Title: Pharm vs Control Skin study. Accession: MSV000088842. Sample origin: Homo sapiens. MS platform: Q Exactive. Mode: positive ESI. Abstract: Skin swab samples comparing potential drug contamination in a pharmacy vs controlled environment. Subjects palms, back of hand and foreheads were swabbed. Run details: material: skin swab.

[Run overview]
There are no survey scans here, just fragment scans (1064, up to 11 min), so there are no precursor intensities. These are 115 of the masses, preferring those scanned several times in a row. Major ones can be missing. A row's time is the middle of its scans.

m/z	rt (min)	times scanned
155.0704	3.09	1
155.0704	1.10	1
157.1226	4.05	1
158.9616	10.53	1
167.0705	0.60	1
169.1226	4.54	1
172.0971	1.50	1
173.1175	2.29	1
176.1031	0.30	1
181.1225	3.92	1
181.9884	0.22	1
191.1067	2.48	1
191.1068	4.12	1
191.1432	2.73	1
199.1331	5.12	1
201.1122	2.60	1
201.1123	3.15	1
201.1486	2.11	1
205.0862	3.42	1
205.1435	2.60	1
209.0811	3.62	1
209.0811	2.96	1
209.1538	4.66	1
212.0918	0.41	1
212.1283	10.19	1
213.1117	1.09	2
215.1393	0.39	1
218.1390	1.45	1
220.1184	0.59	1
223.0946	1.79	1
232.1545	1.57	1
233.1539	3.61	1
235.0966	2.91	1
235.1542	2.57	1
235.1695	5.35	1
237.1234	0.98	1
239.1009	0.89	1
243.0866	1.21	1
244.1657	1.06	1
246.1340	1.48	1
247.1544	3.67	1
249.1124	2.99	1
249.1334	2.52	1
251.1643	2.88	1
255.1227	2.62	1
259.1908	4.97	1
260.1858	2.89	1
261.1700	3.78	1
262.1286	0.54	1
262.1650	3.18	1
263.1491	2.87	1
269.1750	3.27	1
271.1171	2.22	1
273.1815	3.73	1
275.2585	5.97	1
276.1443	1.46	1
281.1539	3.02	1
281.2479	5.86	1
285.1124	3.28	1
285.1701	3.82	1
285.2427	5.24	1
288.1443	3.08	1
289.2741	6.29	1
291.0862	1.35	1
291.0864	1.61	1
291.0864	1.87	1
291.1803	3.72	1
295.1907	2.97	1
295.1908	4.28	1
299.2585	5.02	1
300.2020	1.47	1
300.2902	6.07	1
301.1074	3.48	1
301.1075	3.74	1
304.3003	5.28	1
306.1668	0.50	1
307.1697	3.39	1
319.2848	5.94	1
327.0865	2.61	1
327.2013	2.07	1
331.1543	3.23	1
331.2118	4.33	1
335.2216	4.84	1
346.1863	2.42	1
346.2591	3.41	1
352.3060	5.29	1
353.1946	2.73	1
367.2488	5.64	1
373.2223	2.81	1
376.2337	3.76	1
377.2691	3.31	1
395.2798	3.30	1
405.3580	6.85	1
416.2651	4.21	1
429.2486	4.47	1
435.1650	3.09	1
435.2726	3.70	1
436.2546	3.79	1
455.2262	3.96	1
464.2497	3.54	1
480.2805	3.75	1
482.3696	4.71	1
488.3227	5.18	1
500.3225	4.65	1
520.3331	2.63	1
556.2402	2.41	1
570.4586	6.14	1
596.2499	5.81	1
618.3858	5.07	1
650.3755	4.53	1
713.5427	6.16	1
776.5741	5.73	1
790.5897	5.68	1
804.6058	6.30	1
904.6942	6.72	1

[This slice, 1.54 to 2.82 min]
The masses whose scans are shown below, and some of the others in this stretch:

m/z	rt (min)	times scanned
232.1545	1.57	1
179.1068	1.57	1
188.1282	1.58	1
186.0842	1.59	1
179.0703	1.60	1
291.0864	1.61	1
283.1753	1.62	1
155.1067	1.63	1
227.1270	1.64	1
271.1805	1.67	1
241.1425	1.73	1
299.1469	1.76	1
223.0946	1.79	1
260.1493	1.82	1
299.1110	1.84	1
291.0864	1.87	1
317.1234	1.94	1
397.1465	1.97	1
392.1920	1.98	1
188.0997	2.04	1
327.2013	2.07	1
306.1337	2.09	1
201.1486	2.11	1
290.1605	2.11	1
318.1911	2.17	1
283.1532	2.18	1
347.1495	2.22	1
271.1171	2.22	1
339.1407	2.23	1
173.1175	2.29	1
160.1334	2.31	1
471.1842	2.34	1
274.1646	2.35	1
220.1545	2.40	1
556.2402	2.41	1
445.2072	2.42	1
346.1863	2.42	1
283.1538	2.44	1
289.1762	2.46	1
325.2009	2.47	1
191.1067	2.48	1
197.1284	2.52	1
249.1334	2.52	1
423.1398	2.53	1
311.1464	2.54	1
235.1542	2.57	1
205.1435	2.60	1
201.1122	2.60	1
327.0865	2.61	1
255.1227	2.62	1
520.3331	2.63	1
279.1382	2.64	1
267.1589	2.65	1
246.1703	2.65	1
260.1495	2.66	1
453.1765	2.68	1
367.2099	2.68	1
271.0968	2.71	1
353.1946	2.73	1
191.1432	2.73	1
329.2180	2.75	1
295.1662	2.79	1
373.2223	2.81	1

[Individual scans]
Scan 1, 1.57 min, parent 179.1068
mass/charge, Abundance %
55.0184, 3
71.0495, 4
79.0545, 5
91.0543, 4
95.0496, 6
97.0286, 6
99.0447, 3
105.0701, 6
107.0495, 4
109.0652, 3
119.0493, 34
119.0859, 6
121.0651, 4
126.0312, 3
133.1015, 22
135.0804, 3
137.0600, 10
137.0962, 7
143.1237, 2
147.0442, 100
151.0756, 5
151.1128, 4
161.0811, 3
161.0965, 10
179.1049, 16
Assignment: Ion formula C11H15O2+; adduct and structure open. Much of the strong signal is not assigned to this ion.

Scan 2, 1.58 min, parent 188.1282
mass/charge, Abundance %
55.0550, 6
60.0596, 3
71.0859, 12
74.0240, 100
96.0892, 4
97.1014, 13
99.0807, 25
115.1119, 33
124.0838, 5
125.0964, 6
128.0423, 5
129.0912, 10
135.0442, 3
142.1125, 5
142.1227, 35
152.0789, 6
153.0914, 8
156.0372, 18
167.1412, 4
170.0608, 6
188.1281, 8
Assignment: [M+H]+ of C9H17NO3; best candidate, uncertain: 2-amino-4-oxononanoic acid, CCCCCC(=O)CC(N)C(=O)O. (p = 0.66). Likely class: Carboxylic acids and derivatives.
Fragment ions:
  m/z 188.1281 C9H18NO3+ (precursor)
  m/z 153.0914 C9H13O2+ (H2O + NH3 lost)
  m/z 142.1227 C8H16NO+ (CH2O2 lost)
  m/z 129.0912 C7H13O2+ (C2H5NO lost)
  m/z 125.0964 C8H13O+ (CH5NO2 lost)
  m/z 115.1119 C7H15O+ (C2H3NO2 lost)
  m/z 99.0807 C6H11O+ (C3H7NO2 lost)
  m/z 97.1014 C7H13+ (C2H5NO3 lost)
  m/z 74.0240 C2H4NO2+
  m/z 71.0859 C5H11+
  m/z 55.0550 C4H7+
Candidates for C9H17NO3 [M+H]+, with the chance of each:
  2-amino-4-oxononanoic acid, CCCCCC(=O)CC(N)C(=O)O: 0.66
  not listed: 0.34

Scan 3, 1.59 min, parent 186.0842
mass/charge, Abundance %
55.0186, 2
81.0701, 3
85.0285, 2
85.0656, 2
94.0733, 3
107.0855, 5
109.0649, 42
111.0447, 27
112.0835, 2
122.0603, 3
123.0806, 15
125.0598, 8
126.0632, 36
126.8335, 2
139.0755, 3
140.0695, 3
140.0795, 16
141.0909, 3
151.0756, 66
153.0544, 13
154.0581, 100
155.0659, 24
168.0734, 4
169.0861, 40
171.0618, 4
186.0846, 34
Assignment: Ion formula C9H13O4+; adduct and structure open. What was isolated is the M+1 isotope of that ion.

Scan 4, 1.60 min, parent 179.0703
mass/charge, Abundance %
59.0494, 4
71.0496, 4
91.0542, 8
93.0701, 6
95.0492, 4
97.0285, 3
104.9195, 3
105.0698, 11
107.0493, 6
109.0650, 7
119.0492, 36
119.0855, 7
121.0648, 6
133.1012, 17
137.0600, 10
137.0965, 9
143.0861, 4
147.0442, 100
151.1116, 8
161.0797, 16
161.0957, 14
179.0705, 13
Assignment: [M+H]+ of C10H10O3; a weak lead is Methyl 4-hydroxycinnamate, COC(=O)C=Cc1ccc(O)cc1 or something close to it. (p = 0.53).
Fragment ions:
  m/z 179.0705 C10H11O3+ (precursor)
  m/z 147.0442 C9H7O2+ (CH4O lost)
  m/z 137.0600 C8H9O2+ (C2H2O lost)
  m/z 121.0648 C8H9O+ (C2H2O2 lost)
  m/z 119.0492 C8H7O+ (C2H4O2 lost)
  m/z 109.0650 C7H9O+ (C3H2O2 lost)
  m/z 107.0493 C7H7O+ (C3H4O2 lost)
  m/z 105.0698 C8H9+ (C2H2O3 lost)
  m/z 95.0492 C6H7O+ (C4H4O2 lost)
  m/z 93.0701 C7H9+ (C3H2O3 lost)
  m/z 91.0542 C7H7+ (C3H4O3 lost)
Candidates for C10H10O3 [M+H]+, with the chance of each:
  Methyl 4-hydroxycinnamate, COC(=O)C=Cc1ccc(O)cc1: 0.39
  Coniferyl aldehyde, COc1cc(C=CC=O)ccc1O: 0.07
  not listed: 0.54

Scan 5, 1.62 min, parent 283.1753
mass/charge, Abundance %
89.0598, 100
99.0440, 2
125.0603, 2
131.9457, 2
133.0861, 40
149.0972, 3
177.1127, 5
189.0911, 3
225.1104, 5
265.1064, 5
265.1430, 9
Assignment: [M+H]+ of C12H26O7, probably Hexaethylene glycol, OCCOCCOCCOCCOCCOCCO. (p = 0.81). Likely class: Organooxygen compounds.
Fragment ions:
  m/z 177.1127 C8H17O4+
  m/z 133.0861 C6H13O3+
  m/z 89.0598 C4H9O2+
Candidates for C12H26O7 [M+H]+, with the chance of each:
  Hexaethylene glycol, OCCOCCOCCOCCOCCOCCO: 0.81
  not listed: 0.19

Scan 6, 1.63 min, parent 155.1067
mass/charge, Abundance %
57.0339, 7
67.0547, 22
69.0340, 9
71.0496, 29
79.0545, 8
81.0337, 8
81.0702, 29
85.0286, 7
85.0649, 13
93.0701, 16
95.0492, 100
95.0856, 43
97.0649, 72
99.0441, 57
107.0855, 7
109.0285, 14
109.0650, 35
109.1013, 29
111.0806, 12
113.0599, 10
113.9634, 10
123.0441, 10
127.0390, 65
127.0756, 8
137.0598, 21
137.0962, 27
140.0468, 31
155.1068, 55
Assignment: Ion C9H15O2+, likely [M+H]+ of C9H14O2; structure open. (p = 0.83).
Fragment ions:
  m/z 155.1068 C9H15O2+ (precursor)
  m/z 137.0962 C9H13O+ (H2O lost)
  m/z 127.0756 C7H11O2+ (C2H4 lost)
  m/z 113.0599 C6H9O2+ (C3H6 lost)
  m/z 111.0806 C7H11O+ (C2H4O lost)
  m/z 109.1013 C8H13+ (CH2O2 lost)
  m/z 109.0650 C7H9O+ (C2H6O lost)
  m/z 107.0855 C8H11+ (CH4O2 lost)
  m/z 99.0441 C5H7O2+ (C4H8 lost)
  m/z 97.0649 C6H9O+ (C3H6O lost)
  m/z 95.0856 C7H11+ (C2H4O2 lost)
  m/z 95.0492 C6H7O+ (C3H8O lost)
  m/z 93.0701 C7H9+ (C2H6O2 lost)
  m/z 85.0649 C5H9O+ (C4H6O lost)
  m/z 85.0286 C4H5O2+ (C5H10 lost)
  m/z 81.0702 C6H9+ (C3H6O2 lost)
  m/z 81.0337 C5H5O+ (C4H10O lost)
  m/z 79.0545 C6H7+ (C3H8O2 lost)
  m/z 71.0496 C4H7O+ (C5H8O lost)
  m/z 69.0340 C4H5O+ (C5H10O lost)
  m/z 67.0547 C5H7+ (C4H8O2 lost)
  m/z 57.0339 C3H5O+ (C6H10O lost)

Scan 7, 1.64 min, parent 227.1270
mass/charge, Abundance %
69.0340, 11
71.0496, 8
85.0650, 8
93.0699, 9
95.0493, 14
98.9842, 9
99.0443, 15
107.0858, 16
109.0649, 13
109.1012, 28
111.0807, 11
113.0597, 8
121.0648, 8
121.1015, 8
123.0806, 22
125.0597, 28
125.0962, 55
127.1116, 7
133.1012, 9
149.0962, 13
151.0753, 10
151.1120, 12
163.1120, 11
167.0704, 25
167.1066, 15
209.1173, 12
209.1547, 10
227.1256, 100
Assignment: Mass differences fit H2O to 209.1173, C2H4O2 to 167.1066, CH2O2 + H2O to 163.1120. Low-mass fragments fit 163.1120 C11H15O+, 151.1120 C10H15O+, 149.0962 C10H13O+, 133.1012 C10H13+, 127.1116 C8H15O+, 125.0962 C8H13O+, 125.0597 C7H9O2+, 121.1015 C9H13+, 121.0648 C8H9O+, 113.0597 C6H9O2+, 111.0807 C7H11O+, 109.1012 C8H13+, 109.0649 C7H9O+, 107.0858 C8H11+, 99.0443 C5H7O2+, 95.0493 C6H7O+, 93.0699 C7H9+, 85.0650 C5H9O+, 71.0496 C4H7O+, 69.0340 C4H5O+. No confident formula. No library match.

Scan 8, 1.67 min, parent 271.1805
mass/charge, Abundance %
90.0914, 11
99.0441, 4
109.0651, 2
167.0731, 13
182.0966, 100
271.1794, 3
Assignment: [M+H]+ of C17H22N2O, probably Doxylamine, CN(C)CCOC(C)(c1ccccc1)c1ccccn1. (p = 0.87). Likely class: Benzene and substituted derivatives.
Fragment ions:
  m/z 271.1794 C17H23N2O+ (precursor)
  m/z 182.0966 C13H12N+ (C4H11NO lost)
  m/z 167.0731 C12H9N+•
  m/z 90.0914 C4H12NO+
Candidates for C17H22N2O [M+H]+, with the chance of each:
  Doxylamine, CN(C)CCOC(C)(c1ccccc1)c1ccccn1: 0.87
  not listed: 0.13

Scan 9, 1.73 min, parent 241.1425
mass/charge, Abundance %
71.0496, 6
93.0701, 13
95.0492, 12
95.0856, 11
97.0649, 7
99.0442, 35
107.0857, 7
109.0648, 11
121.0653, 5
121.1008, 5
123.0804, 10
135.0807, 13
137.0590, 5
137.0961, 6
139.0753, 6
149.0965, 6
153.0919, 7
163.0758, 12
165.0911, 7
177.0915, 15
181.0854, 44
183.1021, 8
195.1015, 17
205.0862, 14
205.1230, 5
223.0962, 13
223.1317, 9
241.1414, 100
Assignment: Mass differences fit H2O to 223.1317, C2H6O to 195.1015, C6H10O4 to 95.0856. Low-mass fragments fit 149.0965 C10H13O+, 137.0961 C9H13O+, 135.0807 C9H11O+, 121.0653 C8H9O+, 109.0648 C7H9O+, 107.0857 C8H11+, 99.0442 C5H7O2+, 97.0649 C6H9O+, 95.0856 C7H11+, 95.0492 C6H7O+, 93.0701 C7H9+, 71.0496 C4H7O+. No confident formula. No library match.

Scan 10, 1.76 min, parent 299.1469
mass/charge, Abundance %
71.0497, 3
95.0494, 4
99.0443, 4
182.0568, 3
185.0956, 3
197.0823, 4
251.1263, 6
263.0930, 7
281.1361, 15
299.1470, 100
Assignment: Ion C13H24NaO6+, likely [M+Na]+ of C13H24O6; structure open. A better scan would help confirm this. (p = 0.89).
Fragment ions:
  m/z 299.1470 C13H24NaO6+ (precursor)
  m/z 281.1361 C13H22NaO5+ (H2O lost)
  m/z 251.1263 C12H20NaO4+ (CH4O2 lost)
  m/z 99.0443 C5H7O2+
  m/z 95.0494 C6H7O+
  m/z 71.0497 C4H7O+

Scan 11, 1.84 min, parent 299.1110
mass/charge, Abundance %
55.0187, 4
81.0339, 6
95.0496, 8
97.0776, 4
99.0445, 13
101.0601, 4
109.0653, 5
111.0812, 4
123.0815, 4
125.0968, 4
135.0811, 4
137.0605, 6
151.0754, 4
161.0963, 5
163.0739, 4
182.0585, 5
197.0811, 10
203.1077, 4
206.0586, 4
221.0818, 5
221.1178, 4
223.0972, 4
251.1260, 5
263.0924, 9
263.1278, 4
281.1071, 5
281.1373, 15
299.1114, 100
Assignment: Low-mass fragments fit 135.0811 C9H11O+, 109.0653 C7H9O+, 101.0601 C5H9O2+, 99.0445 C5H7O2+, 95.0496 C6H7O+, 81.0339 C5H5O+. No confident formula. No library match.

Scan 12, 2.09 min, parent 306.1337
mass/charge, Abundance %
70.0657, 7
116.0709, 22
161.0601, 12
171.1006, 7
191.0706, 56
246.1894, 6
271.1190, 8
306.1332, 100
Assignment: [M+H]+ of C16H19NO5; best candidate, uncertain: nesocodin (oxo-form), COC1=CC(=CC=CN2CCCC2C(=O)O)C=C(OC)C1=O. (p = 0.62). Likely class: Carboxylic acids and derivatives.
Fragment ions:
  m/z 306.1332 C16H20NO5+ (precursor)
  m/z 191.0706 C11H11O3+
  m/z 161.0601 C10H9O2+
  m/z 116.0709 C5H10NO2+
  m/z 70.0657 C4H8N+
Candidates for C16H19NO5 [M+H]+, with the chance of each:
  nesocodin (oxo-form), COC1=CC(=CC=CN2CCCC2C(=O)O)C=C(OC)C1=O: 0.62
  not listed: 0.38

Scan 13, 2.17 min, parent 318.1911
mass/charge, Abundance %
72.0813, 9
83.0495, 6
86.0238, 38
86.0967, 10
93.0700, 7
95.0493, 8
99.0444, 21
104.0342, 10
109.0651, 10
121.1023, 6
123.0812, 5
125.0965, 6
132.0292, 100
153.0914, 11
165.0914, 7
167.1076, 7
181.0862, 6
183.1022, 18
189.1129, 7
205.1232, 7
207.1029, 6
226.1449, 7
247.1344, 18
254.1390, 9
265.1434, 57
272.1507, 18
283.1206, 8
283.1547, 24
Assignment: Ion formula probably C15H28NO6+. (p = 0.77).
Fragment ions:
  m/z 283.1547 C15H23O5+ (H2O + NH3 lost)
  m/z 265.1434 C15H21O4+ (2 H2O + NH3 lost)
  m/z 254.1390 C13H20NO4+
  m/z 226.1449 C12H20NO3+ (C3H8O3 lost)
  m/z 205.1232 C13H17O2+
  m/z 189.1129 C9H17O4+
  m/z 183.1022 C10H15O3+
  m/z 167.1076 C10H15O2+
  m/z 165.0914 C10H13O2+
  m/z 153.0914 C9H13O2+
  m/z 125.0965 C8H13O+
  m/z 121.1023 C9H13+
  m/z 109.0651 C7H9O+
  m/z 99.0444 C5H7O2+
  m/z 95.0493 C6H7O+
  m/z 93.0700 C7H9+
  m/z 83.0495 C5H7O+

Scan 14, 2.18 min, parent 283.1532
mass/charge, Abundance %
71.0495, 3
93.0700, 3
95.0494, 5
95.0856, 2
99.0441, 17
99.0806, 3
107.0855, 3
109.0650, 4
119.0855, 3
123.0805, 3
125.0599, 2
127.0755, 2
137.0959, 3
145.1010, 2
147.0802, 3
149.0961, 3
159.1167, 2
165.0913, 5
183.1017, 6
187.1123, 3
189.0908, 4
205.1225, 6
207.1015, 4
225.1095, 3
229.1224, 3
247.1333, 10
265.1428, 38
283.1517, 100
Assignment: Mass differences fit H2O to 265.1428, 2 H2O to 247.1333. Low-mass fragments fit 165.0913 C10H13O2+, 159.1167 C12H15+, 149.0961 C10H13O+, 147.0802 C10H11O+, 145.1010 C11H13+, 137.0959 C9H13O+, 127.0755 C7H11O2+, 125.0599 C7H9O2+, 119.0855 C9H11+, 109.0650 C7H9O+, 107.0855 C8H11+, 99.0806 C6H11O+, 99.0441 C5H7O2+, 95.0856 C7H11+, 95.0494 C6H7O+, 93.0700 C7H9+, 71.0495 C4H7O+. No confident formula. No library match.

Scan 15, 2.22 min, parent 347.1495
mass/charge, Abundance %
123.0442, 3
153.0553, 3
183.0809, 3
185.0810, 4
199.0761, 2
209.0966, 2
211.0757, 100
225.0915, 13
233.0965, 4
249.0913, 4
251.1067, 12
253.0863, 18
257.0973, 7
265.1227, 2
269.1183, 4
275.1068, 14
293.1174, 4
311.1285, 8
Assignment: [M+H]+ of C19H22O6; a weak lead is Oc1ccc2cc1-c1cc(ccc1O)CC(O)C(O)CC(O)C(O)C2 or something close to it. (p = 0.50).
Fragment ions:
  m/z 311.1285 C19H19O4+ (2 H2O lost)
  m/z 293.1174 C19H17O3+ (3 H2O lost)
  m/z 275.1068 C19H15O2+
  m/z 269.1183 C17H17O3+ (C2H6O3 lost)
  m/z 257.0973 C19H13O+
  m/z 253.0863 C16H13O3+
  m/z 251.1067 C17H15O2+
  m/z 233.0965 C17H13O+
  m/z 225.0915 C15H13O2+
  m/z 211.0757 C14H11O2+
Candidates for C19H22O6 [M+H]+, with the chance of each:
  Oc1ccc2cc1-c1cc(ccc1O)CC(O)C(O)CC(O)C(O)C2: 0.35
  Oc1ccc2cc1-c1cc(ccc1O)CC(O)C(O)C(O)CC(O)C2: 0.11
  not listed: 0.54

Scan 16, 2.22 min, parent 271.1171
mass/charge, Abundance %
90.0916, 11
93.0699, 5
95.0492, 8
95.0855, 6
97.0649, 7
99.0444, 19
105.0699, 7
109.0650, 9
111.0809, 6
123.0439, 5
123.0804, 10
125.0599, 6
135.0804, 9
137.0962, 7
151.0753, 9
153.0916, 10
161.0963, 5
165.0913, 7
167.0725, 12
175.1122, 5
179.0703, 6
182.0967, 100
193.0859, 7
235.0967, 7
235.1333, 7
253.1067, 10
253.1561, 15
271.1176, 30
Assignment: Low-mass fragments fit 165.0913 C10H13O2+, 153.0916 C9H13O2+, 137.0962 C9H13O+, 135.0804 C9H11O+, 125.0599 C7H9O2+, 123.0439 C7H7O2+, 111.0809 C7H11O+, 109.0650 C7H9O+, 105.0699 C8H9+, 99.0444 C5H7O2+, 97.0649 C6H9O+, 95.0855 C7H11+, 95.0492 C6H7O+, 93.0699 C7H9+, 90.0916 C4H12NO+. No confident formula. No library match.

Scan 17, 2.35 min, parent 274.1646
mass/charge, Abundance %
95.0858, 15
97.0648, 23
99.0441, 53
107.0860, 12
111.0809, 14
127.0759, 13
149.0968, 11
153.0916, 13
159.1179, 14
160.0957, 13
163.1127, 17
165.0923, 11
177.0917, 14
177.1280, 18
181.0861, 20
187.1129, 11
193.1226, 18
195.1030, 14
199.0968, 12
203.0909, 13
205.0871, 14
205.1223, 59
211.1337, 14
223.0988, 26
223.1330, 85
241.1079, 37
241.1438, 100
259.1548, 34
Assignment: Ion formula probably C13H24NO5+. A better scan would help confirm this.

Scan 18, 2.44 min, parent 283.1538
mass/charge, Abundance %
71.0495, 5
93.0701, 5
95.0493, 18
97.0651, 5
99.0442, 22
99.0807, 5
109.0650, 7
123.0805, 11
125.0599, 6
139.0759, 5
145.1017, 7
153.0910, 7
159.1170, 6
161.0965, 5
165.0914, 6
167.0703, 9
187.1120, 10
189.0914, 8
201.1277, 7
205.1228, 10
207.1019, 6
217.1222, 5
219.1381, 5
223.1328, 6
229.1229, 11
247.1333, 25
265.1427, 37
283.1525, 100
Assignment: Mass differences fit H2O to 265.1427, 2 H2O to 247.1333, 3 H2O to 229.1229, C2H4O2 to 223.1328. Low-mass fragments fit 165.0914 C10H13O2+, 159.1170 C12H15+, 145.1017 C11H13+, 139.0759 C8H11O2+, 125.0599 C7H9O2+, 109.0650 C7H9O+, 99.0807 C6H11O+, 99.0442 C5H7O2+, 97.0651 C6H9O+, 95.0493 C6H7O+, 93.0701 C7H9+, 71.0495 C4H7O+. No confident formula. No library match.

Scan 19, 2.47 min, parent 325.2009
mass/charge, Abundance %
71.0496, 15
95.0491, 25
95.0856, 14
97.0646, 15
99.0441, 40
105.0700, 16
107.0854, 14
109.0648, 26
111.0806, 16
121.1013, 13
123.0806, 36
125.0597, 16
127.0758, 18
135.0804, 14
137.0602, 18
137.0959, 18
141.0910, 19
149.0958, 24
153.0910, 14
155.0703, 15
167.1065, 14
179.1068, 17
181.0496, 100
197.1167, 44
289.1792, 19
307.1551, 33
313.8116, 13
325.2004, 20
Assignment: Ion formula probably C18H29O5+. This spectrum alone may not be enough to confirm it. (p = 0.64).
Fragment ions:
  m/z 325.2004 C18H29O5+ (precursor)
  m/z 197.1167 C11H17O3+
  m/z 181.0496 C9H9O4+
  m/z 179.1068 C11H15O2+
  m/z 167.1065 C10H15O2+
  m/z 155.0703 C8H11O3+
  m/z 153.0910 C9H13O2+
  m/z 149.0958 C10H13O+
  m/z 141.0910 C8H13O2+
  m/z 137.0959 C9H13O+
  m/z 137.0602 C8H9O2+
  m/z 135.0804 C9H11O+
  m/z 127.0758 C7H11O2+
  m/z 125.0597 C7H9O2+
  m/z 121.1013 C9H13+
  m/z 111.0806 C7H11O+
  m/z 109.0648 C7H9O+
  m/z 107.0854 C8H11+
  m/z 105.0700 C8H9+
  m/z 99.0441 C5H7O2+
  m/z 97.0646 C6H9O+
  m/z 95.0856 C7H11+
  m/z 95.0491 C6H7O+
  m/z 71.0496 C4H7O+

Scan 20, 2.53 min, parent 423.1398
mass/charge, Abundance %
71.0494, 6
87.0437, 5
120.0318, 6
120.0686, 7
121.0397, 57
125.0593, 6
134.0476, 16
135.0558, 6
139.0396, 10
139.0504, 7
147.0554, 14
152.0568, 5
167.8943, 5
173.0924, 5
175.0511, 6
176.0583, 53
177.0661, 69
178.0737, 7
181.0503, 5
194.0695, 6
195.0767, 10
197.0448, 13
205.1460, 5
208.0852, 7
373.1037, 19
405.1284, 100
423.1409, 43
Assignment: Mass differences fit H2O to 405.1284. Low-mass fragments fit 173.0924 C7H13N2O3+, 139.0504 C6H7N2O2+, 139.0396 C7H7O3+, 71.0494 C4H7O+. Formula candidates: C20H22ClF2N4O2+, score 0.31; C19H22F2N4O3P+, score 0.13. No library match.

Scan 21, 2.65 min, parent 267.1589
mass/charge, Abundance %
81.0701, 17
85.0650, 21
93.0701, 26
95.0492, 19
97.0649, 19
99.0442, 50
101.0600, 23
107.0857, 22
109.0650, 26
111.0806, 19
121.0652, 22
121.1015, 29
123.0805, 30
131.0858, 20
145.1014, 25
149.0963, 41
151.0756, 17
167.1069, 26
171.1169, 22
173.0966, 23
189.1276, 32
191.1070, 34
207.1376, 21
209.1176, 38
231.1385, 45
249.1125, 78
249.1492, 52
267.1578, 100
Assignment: Mass differences fit H2O to 249.1492, 2 H2O to 231.1385, C2H4O2 to 207.1376, C6H10O4 to 121.1015. Low-mass fragments fit 167.1069 C10H15O2+, 151.0756 C9H11O2+, 149.0963 C10H13O+, 145.1014 C11H13+, 131.0858 C10H11+, 121.1015 C9H13+, 121.0652 C8H9O+, 111.0806 C7H11O+, 109.0650 C7H9O+, 107.0857 C8H11+, 101.0600 C5H9O2+, 99.0442 C5H7O2+, 97.0649 C6H9O+, 95.0492 C6H7O+, 93.0701 C7H9+, 85.0650 C5H9O+, 81.0701 C6H9+. No confident formula. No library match.

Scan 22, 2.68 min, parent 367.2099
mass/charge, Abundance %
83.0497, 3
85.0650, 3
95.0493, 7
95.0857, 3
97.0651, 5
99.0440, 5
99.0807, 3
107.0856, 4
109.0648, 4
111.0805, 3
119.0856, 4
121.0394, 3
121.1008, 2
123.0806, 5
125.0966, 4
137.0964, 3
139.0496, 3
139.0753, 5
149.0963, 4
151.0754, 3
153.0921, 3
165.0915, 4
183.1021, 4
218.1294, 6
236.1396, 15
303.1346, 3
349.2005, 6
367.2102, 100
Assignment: Ion formula probably C18H32NaO6+. A better scan would help confirm this. (p = 0.68).
Fragment ions:
  m/z 367.2102 C18H32NaO6+ (precursor)
  m/z 183.1021 C10H15O3+
  m/z 165.0915 C10H13O2+
  m/z 153.0921 C9H13O2+
  m/z 151.0754 C9H11O2+
  m/z 149.0963 C10H13O+
  m/z 139.0753 C8H11O2+
  m/z 137.0964 C9H13O+
  m/z 125.0966 C8H13O+
  m/z 121.1008 C9H13+
  m/z 119.0856 C9H11+
  m/z 111.0805 C7H11O+
  m/z 109.0648 C7H9O+
  m/z 107.0856 C8H11+
  m/z 99.0807 C6H11O+
  m/z 99.0440 C5H7O2+
  m/z 97.0651 C6H9O+
  m/z 95.0857 C7H11+
  m/z 95.0493 C6H7O+
  m/z 85.0650 C5H9O+
  m/z 83.0497 C5H7O+

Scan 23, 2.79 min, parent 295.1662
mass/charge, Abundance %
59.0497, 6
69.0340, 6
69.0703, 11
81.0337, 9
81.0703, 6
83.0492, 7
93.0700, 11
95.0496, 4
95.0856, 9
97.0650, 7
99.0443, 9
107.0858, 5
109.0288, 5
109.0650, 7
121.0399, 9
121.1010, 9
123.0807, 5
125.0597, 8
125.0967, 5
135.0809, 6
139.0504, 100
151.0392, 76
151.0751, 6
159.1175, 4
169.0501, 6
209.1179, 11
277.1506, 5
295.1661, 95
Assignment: Ion C15H23N2O4+, likely [M+H]+ of C15H22N2O4; structure open. (p = 0.71).
Fragment ions:
  m/z 295.1661 C15H23N2O4+ (precursor)
  m/z 209.1179 C12H17O3+ (C3H6N2O lost)
  m/z 169.0501 C8H9O4+
  m/z 159.1175 C12H15+
  m/z 151.0751 C9H11O2+
  m/z 151.0392 C8H7O3+
  m/z 139.0504 C6H7N2O2+
  m/z 135.0809 C9H11O+
  m/z 125.0967 C8H13O+
  m/z 125.0597 C7H9O2+
  m/z 121.1010 C9H13+
  m/z 121.0399 C6H5N2O+
  m/z 109.0650 C7H9O+
  m/z 109.0288 C6H5O2+
  m/z 107.0858 C8H11+
  m/z 99.0443 C5H7O2+
  m/z 97.0650 C6H9O+
  m/z 95.0856 C7H11+
  m/z 95.0496 C6H7O+
  m/z 93.0700 C7H9+
  m/z 83.0492 C5H7O+
  m/z 81.0703 C6H9+
  m/z 81.0337 C5H5O+
  m/z 69.0703 C5H9+
  m/z 69.0340 C4H5O+
  m/z 59.0497 C3H7O+

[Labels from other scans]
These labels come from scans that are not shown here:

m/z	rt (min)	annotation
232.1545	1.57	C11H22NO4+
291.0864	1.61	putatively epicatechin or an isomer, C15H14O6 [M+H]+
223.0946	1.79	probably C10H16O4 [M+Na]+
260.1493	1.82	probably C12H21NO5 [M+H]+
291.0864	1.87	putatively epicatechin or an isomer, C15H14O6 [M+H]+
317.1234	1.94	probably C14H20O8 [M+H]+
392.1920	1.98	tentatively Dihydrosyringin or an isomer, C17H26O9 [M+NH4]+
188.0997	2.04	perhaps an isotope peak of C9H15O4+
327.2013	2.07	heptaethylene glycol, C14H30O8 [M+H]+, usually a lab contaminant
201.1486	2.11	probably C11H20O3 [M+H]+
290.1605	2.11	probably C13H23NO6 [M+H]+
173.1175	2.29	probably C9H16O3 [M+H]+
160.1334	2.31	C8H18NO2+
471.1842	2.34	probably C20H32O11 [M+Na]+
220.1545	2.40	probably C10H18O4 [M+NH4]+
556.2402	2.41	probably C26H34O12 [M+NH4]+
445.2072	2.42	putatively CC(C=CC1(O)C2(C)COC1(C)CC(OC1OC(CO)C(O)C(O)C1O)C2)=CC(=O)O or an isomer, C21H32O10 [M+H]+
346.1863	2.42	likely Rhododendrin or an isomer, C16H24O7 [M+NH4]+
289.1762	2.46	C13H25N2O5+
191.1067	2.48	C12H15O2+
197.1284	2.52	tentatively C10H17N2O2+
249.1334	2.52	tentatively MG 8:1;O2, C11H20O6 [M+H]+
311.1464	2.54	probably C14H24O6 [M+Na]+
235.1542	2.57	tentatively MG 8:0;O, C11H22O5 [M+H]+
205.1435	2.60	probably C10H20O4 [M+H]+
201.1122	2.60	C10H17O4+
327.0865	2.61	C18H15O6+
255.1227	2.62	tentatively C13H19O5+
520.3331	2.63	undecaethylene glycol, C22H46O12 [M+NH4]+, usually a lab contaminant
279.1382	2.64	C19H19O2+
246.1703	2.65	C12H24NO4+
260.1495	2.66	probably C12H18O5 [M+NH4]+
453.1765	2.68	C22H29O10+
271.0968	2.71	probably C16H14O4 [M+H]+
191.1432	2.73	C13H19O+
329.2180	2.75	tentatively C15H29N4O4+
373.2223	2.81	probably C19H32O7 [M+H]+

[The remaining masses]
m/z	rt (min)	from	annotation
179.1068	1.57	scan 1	probably C11H15O2+ (the spectrum may be mixed)
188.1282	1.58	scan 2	tentatively 2-amino-4-oxononanoic acid, C9H17NO3 [M+H]+
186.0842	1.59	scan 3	perhaps an isotope peak of C9H13O4+
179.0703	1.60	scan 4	tentatively Methyl 4-hydroxycinnamate or an isomer, C10H10O3 [M+H]+
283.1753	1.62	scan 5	likely Hexaethylene glycol, C12H26O7 [M+H]+, usually a lab contaminant
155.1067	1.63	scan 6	probably C9H14O2 [M+H]+
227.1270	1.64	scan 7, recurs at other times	unknown (perhaps background, or a peak's tail)
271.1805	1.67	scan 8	likely Doxylamine, C17H22N2O [M+H]+
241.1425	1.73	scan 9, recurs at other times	unknown (perhaps background, or a peak's tail)
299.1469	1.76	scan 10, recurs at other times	probably C13H24O6 [M+Na]+ (perhaps background, or a peak's tail)
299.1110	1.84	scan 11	unknown
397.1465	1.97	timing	probably [M+Na]+ of the molecule that gives 392.1920 (tentatively Dihydrosyringin or an isomer)
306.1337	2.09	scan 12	tentatively nesocodin (oxo-form), C16H19NO5 [M+H]+
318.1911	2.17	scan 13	tentatively C15H28NO6+
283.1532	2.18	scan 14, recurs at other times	unknown (perhaps background, or a peak's tail)
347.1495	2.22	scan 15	tentatively Oc1ccc2cc1-c1cc(ccc1O)CC(O)C(O)CC(O)C(O)C2 or an isomer, C19H22O6 [M+H]+
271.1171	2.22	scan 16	unknown
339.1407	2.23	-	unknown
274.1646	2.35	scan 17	tentatively C13H24NO5+
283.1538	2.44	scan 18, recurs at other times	unknown (perhaps background, or a peak's tail)
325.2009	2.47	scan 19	tentatively C18H29O5+
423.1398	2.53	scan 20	unknown
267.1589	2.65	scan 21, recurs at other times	unknown (perhaps background, or a peak's tail)
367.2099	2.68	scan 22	tentatively C18H32NaO6+
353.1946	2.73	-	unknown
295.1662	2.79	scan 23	probably C15H22N2O4 [M+H]+

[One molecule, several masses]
- At 1.98 min, 2 masses probably come from one molecule, tentatively Dihydrosyringin or an isomer (C17H26O9): 392.1920 [M+NH4]+ and 397.1465 [M+Na]+.